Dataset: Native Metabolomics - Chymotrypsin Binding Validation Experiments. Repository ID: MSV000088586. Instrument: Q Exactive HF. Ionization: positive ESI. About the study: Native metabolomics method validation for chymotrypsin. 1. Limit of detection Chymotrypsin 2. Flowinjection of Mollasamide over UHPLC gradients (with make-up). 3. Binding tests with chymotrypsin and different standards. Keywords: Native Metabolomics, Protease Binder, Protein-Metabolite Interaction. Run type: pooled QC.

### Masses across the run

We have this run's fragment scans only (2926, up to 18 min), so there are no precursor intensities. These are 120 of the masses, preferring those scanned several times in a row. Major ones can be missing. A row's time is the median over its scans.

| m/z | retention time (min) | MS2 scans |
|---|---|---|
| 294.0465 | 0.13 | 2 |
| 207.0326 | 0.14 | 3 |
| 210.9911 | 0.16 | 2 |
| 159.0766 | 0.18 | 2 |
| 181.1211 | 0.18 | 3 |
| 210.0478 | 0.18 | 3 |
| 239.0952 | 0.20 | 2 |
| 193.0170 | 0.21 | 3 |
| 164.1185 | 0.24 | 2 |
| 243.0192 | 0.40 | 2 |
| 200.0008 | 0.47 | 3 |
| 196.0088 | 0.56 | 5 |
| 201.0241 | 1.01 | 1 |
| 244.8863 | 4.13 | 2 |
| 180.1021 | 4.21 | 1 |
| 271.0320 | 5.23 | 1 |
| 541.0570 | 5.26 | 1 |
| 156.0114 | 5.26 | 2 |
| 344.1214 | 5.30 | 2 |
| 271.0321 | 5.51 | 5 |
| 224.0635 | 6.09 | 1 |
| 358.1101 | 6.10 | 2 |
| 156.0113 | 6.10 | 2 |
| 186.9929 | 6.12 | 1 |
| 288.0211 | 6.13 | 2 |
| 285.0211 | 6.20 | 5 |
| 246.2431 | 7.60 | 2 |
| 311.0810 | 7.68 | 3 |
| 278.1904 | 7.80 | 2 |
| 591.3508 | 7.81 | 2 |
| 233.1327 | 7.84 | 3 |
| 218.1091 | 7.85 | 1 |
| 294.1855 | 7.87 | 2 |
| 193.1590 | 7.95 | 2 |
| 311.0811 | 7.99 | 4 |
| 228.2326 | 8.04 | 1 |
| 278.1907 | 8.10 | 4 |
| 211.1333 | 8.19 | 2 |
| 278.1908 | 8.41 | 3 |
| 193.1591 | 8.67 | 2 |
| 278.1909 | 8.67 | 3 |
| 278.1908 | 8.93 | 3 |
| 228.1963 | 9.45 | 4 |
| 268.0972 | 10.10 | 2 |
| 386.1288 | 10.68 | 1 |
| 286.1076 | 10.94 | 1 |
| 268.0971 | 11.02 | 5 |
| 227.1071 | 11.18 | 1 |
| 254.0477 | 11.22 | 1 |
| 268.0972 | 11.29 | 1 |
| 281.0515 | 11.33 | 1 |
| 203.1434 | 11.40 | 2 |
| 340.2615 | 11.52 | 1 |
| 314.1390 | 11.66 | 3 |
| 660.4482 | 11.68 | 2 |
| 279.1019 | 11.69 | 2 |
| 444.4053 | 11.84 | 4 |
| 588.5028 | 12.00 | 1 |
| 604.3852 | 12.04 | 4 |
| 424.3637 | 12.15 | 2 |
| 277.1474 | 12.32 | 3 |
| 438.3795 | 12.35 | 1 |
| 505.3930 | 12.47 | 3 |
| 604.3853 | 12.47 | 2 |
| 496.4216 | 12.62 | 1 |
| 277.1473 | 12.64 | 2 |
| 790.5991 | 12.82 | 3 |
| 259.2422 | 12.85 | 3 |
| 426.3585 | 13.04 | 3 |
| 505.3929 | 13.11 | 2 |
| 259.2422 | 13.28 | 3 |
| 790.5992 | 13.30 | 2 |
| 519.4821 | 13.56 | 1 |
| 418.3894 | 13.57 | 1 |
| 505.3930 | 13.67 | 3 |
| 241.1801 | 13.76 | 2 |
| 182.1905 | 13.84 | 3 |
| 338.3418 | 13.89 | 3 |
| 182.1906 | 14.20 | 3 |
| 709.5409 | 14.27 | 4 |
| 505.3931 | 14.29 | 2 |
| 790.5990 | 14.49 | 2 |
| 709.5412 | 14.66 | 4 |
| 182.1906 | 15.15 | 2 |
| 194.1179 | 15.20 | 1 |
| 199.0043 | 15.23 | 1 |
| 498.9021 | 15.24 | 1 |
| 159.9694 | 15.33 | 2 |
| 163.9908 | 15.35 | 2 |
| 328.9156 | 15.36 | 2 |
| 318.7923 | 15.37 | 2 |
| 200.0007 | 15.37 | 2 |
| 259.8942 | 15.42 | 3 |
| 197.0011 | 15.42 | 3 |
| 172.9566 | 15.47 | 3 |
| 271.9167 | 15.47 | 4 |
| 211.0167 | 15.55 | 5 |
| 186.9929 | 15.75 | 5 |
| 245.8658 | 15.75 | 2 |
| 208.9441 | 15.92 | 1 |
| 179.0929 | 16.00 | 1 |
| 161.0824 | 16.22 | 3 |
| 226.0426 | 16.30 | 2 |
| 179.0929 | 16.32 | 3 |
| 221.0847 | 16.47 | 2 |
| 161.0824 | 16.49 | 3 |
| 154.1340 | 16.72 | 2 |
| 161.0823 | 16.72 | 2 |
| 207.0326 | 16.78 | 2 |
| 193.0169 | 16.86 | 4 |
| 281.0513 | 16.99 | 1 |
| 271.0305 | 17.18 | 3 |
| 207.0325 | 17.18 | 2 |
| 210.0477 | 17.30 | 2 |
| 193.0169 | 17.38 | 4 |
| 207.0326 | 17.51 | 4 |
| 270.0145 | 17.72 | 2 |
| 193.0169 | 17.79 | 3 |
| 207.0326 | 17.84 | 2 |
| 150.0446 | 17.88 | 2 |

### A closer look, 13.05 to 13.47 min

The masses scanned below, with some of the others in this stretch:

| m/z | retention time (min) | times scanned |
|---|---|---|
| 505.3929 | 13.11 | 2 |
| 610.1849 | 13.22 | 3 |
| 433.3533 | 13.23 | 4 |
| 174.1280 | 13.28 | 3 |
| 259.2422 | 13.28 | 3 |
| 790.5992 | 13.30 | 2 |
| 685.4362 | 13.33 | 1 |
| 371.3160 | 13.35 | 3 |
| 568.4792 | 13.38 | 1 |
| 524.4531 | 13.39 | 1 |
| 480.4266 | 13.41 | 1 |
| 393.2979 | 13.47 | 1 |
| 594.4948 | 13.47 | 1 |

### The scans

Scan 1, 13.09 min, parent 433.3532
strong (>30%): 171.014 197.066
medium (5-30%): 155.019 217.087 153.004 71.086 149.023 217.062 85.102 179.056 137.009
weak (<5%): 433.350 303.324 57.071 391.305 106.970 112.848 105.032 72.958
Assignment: Fragments with one fitting formula: 85.102 C6H13+, 71.086 C5H11+.

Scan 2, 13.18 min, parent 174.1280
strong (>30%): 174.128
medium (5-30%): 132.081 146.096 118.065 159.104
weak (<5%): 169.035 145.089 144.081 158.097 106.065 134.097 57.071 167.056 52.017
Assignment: Tentative: 2,2,4-Trimethyl-1,2-dihydroquinoline (C12H15N, [M+H]+), CC1=CC(C)(C)Nc2ccccc21, or a close isomer.
Assigned peaks: 174.128: C12H16N+ (precursor) | 159.104: C11H13N+• | 158.097: C11H12N+ (loss of CH4) | 145.089: C10H11N+• | 144.081: C10H10N+ (loss of C2H6) | 132.081: C9H10N+ (loss of C3H6) | 118.065: C8H8N+ (loss of C4H8)

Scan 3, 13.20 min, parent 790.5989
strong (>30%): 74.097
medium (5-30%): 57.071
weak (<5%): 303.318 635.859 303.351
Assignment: Fragments with one fitting formula: 74.097 C4H12N+, 57.071 C4H9+.

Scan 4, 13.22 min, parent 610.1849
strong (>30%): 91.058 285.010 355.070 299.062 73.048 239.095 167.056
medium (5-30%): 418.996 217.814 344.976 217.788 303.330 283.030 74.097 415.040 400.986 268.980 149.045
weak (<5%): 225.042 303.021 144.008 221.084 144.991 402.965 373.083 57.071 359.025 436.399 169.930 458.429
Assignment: Likely siloxane background ion. (p = 0.95)

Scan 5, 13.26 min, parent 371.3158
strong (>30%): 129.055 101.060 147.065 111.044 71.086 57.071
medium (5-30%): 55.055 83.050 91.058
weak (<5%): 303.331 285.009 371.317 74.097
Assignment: Level 2: Di(2-ethylhexyl) adipate | C22H42O4 | [M+H]+ | CCCCC(CC)COC(=O)CCCCC(=O)OCC(CC)CCCC.
Assigned peaks: 371.317: C22H43O4+ (precursor) | 147.065: C6H11O4+ | 129.055: C6H9O3+ | 111.044: C6H7O2+ | 101.060: C5H9O2+ | 83.050: C5H7O+ | 71.086: C5H11+ | 57.071: C4H9+ (*CCCC) | 55.055: C4H7+

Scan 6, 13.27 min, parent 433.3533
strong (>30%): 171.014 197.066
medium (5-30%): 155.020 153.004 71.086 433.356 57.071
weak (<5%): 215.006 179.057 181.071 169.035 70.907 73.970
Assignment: Fragments with one fitting formula: 71.086 C5H11+, 57.071 C4H9+.

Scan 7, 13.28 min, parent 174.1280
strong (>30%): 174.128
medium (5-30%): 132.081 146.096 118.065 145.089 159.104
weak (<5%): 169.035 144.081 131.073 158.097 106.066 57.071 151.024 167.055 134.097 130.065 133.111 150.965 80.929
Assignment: Likely 2,2,4-Trimethyl-1,2-dihydroquinoline, CC1=CC(C)(C)Nc2ccccc21 (C12H15N, [M+H]+). (p = 0.85). Class: Quinolines and derivatives.
Chance of each structure for C12H15N [M+H]+: 2,2,4-Trimethyl-1,2-dihydroquinoline, CC1=CC(C)(C)Nc2ccccc21: 0.85 | other: 0.15
Assigned peaks: 174.128: C12H16N+ (precursor) | 159.104: C11H13N+• | 158.097: C11H12N+ (loss of CH4) | 146.096: C10H12N+ (loss of C2H4) | 145.089: C10H11N+• | 144.081: C10H10N+ (loss of C2H6) | 134.097: C9H12N+ (loss of C3H4) | 132.081: C9H10N+ (loss of C3H6) | 131.073: C9H9N+• | 130.065: C9H8N+ (loss of C3H8) | 118.065: C8H8N+ (loss of C4H8) | 106.066: C7H8N+ (loss of C5H8) | 57.071: C4H9+

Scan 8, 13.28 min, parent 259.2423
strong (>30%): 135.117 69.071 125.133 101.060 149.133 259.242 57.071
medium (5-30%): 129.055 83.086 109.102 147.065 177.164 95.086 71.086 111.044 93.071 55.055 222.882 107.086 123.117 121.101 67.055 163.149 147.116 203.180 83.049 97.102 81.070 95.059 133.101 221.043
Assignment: Best ion formula, uncertain: C19H31+. (p = 0.78).
Assigned peaks: 259.242: C19H31+ (precursor) | 203.180: C15H23+ (loss of C4H8) | 177.164: C13H21+ (loss of C6H10) | 163.149: C12H19+ (loss of C7H12) | 149.133: C11H17+ | 135.117: C10H15+ | 133.101: C10H13+ | 125.133: C9H17+ | 123.117: C9H15+ | 121.101: C9H13+ | 109.102: C8H13+ | 107.086: C8H11+ | 97.102: C7H13+ | 95.086: C7H11+ | 93.071: C7H9+ | 83.086: C6H11+ | 81.070: C6H9+ | 71.086: C5H11+ | 69.071: C5H9+ | 67.055: C5H7+ | 57.071: C4H9+ | 55.055: C4H7+

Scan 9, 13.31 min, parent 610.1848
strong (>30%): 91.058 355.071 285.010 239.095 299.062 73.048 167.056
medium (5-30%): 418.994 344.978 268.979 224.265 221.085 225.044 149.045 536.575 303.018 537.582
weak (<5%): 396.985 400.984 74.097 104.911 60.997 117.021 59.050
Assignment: Likely siloxane background ion. (p = 0.95)

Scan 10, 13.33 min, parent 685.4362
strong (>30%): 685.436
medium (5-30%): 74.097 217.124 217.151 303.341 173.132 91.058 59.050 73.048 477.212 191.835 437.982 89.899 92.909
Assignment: The ion is C42H63NaO4P+. This ion alone may not settle the call.

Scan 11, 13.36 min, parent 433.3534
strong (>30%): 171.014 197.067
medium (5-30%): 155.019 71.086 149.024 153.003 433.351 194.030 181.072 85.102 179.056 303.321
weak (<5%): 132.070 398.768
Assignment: Fragments with one fitting formula: 85.102 C6H13+, 71.086 C5H11+.

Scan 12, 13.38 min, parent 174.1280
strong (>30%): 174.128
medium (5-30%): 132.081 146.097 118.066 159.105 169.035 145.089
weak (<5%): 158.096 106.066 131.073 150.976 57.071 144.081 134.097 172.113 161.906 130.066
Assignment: Likely 2,2,4-Trimethyl-1,2-dihydroquinoline, CC1=CC(C)(C)Nc2ccccc21 (C12H15N, [M+H]+). (p = 0.85). Class: Quinolines and derivatives.
Chance of each structure for C12H15N [M+H]+: 2,2,4-Trimethyl-1,2-dihydroquinoline, CC1=CC(C)(C)Nc2ccccc21: 0.85 | other: 0.15
Assigned peaks: 174.128: C12H16N+ (precursor) | 159.105: C11H13N+• | 158.096: C11H12N+ (loss of CH4) | 146.097: C10H12N+ (loss of C2H4) | 145.089: C10H11N+• | 144.081: C10H10N+ (loss of C2H6) | 134.097: C9H12N+ (loss of C3H4) | 132.081: C9H10N+ (loss of C3H6) | 131.073: C9H9N+• | 130.066: C9H8N+ (loss of C3H8) | 118.066: C8H8N+ (loss of C4H8) | 106.066: C7H8N+ (loss of C5H8) | 57.071: C4H9+

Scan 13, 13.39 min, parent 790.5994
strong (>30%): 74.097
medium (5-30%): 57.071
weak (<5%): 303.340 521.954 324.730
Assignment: Fragments with one fitting formula: 74.097 C4H12N+, 57.071 C4H9+.

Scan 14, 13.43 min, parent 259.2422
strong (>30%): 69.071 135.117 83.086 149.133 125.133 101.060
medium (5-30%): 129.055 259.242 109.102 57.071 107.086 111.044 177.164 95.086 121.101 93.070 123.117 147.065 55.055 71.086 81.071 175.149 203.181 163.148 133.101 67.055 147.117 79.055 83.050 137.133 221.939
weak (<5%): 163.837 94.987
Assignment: Best ion formula, uncertain: C19H31+. (p = 0.78).
Assigned peaks: 259.242: C19H31+ (precursor) | 203.181: C15H23+ (loss of C4H8) | 177.164: C13H21+ (loss of C6H10) | 175.149: C13H19+ (loss of C6H12) | 163.148: C12H19+ (loss of C7H12) | 149.133: C11H17+ | 147.117: C11H15+ | 137.133: C10H17+ | 135.117: C10H15+ | 133.101: C10H13+ | 125.133: C9H17+ | 123.117: C9H15+ | 121.101: C9H13+ | 109.102: C8H13+ | 107.086: C8H11+ | 95.086: C7H11+ | 93.070: C7H9+ | 83.086: C6H11+ | 81.071: C6H9+ | 79.055: C6H7+ | 71.086: C5H11+ | 69.071: C5H9+ | 67.055: C5H7+ | 57.071: C4H9+ | 55.055: C4H7+

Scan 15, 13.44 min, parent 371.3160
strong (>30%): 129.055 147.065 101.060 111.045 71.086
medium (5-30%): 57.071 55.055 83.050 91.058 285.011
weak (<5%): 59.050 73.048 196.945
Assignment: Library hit: Di(2-ethylhexyl) adipate; C22H42O4; [M+H]+; CCCCC(CC)COC(=O)CCCCC(=O)OCC(CC)CCCC. A positional isomer or stereoisomer could give the same spectrum.
Assigned peaks: 147.065: C6H11O4+ | 129.055: C6H9O3+ | 111.045: C6H7O2+ | 101.060: C5H9O2+ | 83.050: C5H7O+ | 71.086: C5H11+ | 57.071: C4H9+ (*CCCC) | 55.055: C4H7+

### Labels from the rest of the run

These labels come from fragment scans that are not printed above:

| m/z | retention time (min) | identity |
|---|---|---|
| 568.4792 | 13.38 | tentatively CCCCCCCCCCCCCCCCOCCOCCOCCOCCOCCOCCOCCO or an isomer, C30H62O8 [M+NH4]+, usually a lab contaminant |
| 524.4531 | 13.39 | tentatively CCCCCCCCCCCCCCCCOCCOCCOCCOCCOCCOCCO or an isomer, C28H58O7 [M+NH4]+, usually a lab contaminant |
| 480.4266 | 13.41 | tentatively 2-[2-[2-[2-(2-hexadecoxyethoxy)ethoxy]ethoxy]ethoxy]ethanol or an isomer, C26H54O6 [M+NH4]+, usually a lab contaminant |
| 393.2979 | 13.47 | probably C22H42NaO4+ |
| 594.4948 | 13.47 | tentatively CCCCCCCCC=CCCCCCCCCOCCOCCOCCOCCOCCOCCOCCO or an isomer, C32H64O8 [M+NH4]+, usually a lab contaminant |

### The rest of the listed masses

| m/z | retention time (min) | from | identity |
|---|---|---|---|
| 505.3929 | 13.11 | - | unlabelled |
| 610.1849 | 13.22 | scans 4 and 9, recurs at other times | probably a siloxane background ion (perhaps background, or a peak's tail) |
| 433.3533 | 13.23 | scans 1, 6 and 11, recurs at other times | unlabelled (perhaps background, or a peak's tail) |
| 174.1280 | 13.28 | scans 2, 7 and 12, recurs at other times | likely 2,2,4-Trimethyl-1,2-dihydroquinoline, C12H15N [M+H]+, usually a lab contaminant (perhaps background, or a peak's tail) |
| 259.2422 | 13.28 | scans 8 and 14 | tentatively C19H31+ |
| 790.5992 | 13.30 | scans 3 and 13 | unlabelled |
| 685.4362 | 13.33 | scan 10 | probably C42H63NaO4P+ |
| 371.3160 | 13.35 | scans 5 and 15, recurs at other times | putatively Di(2-ethylhexyl) adipate, C22H42O4 [M+H]+, usually a lab contaminant (perhaps background, or a peak's tail) |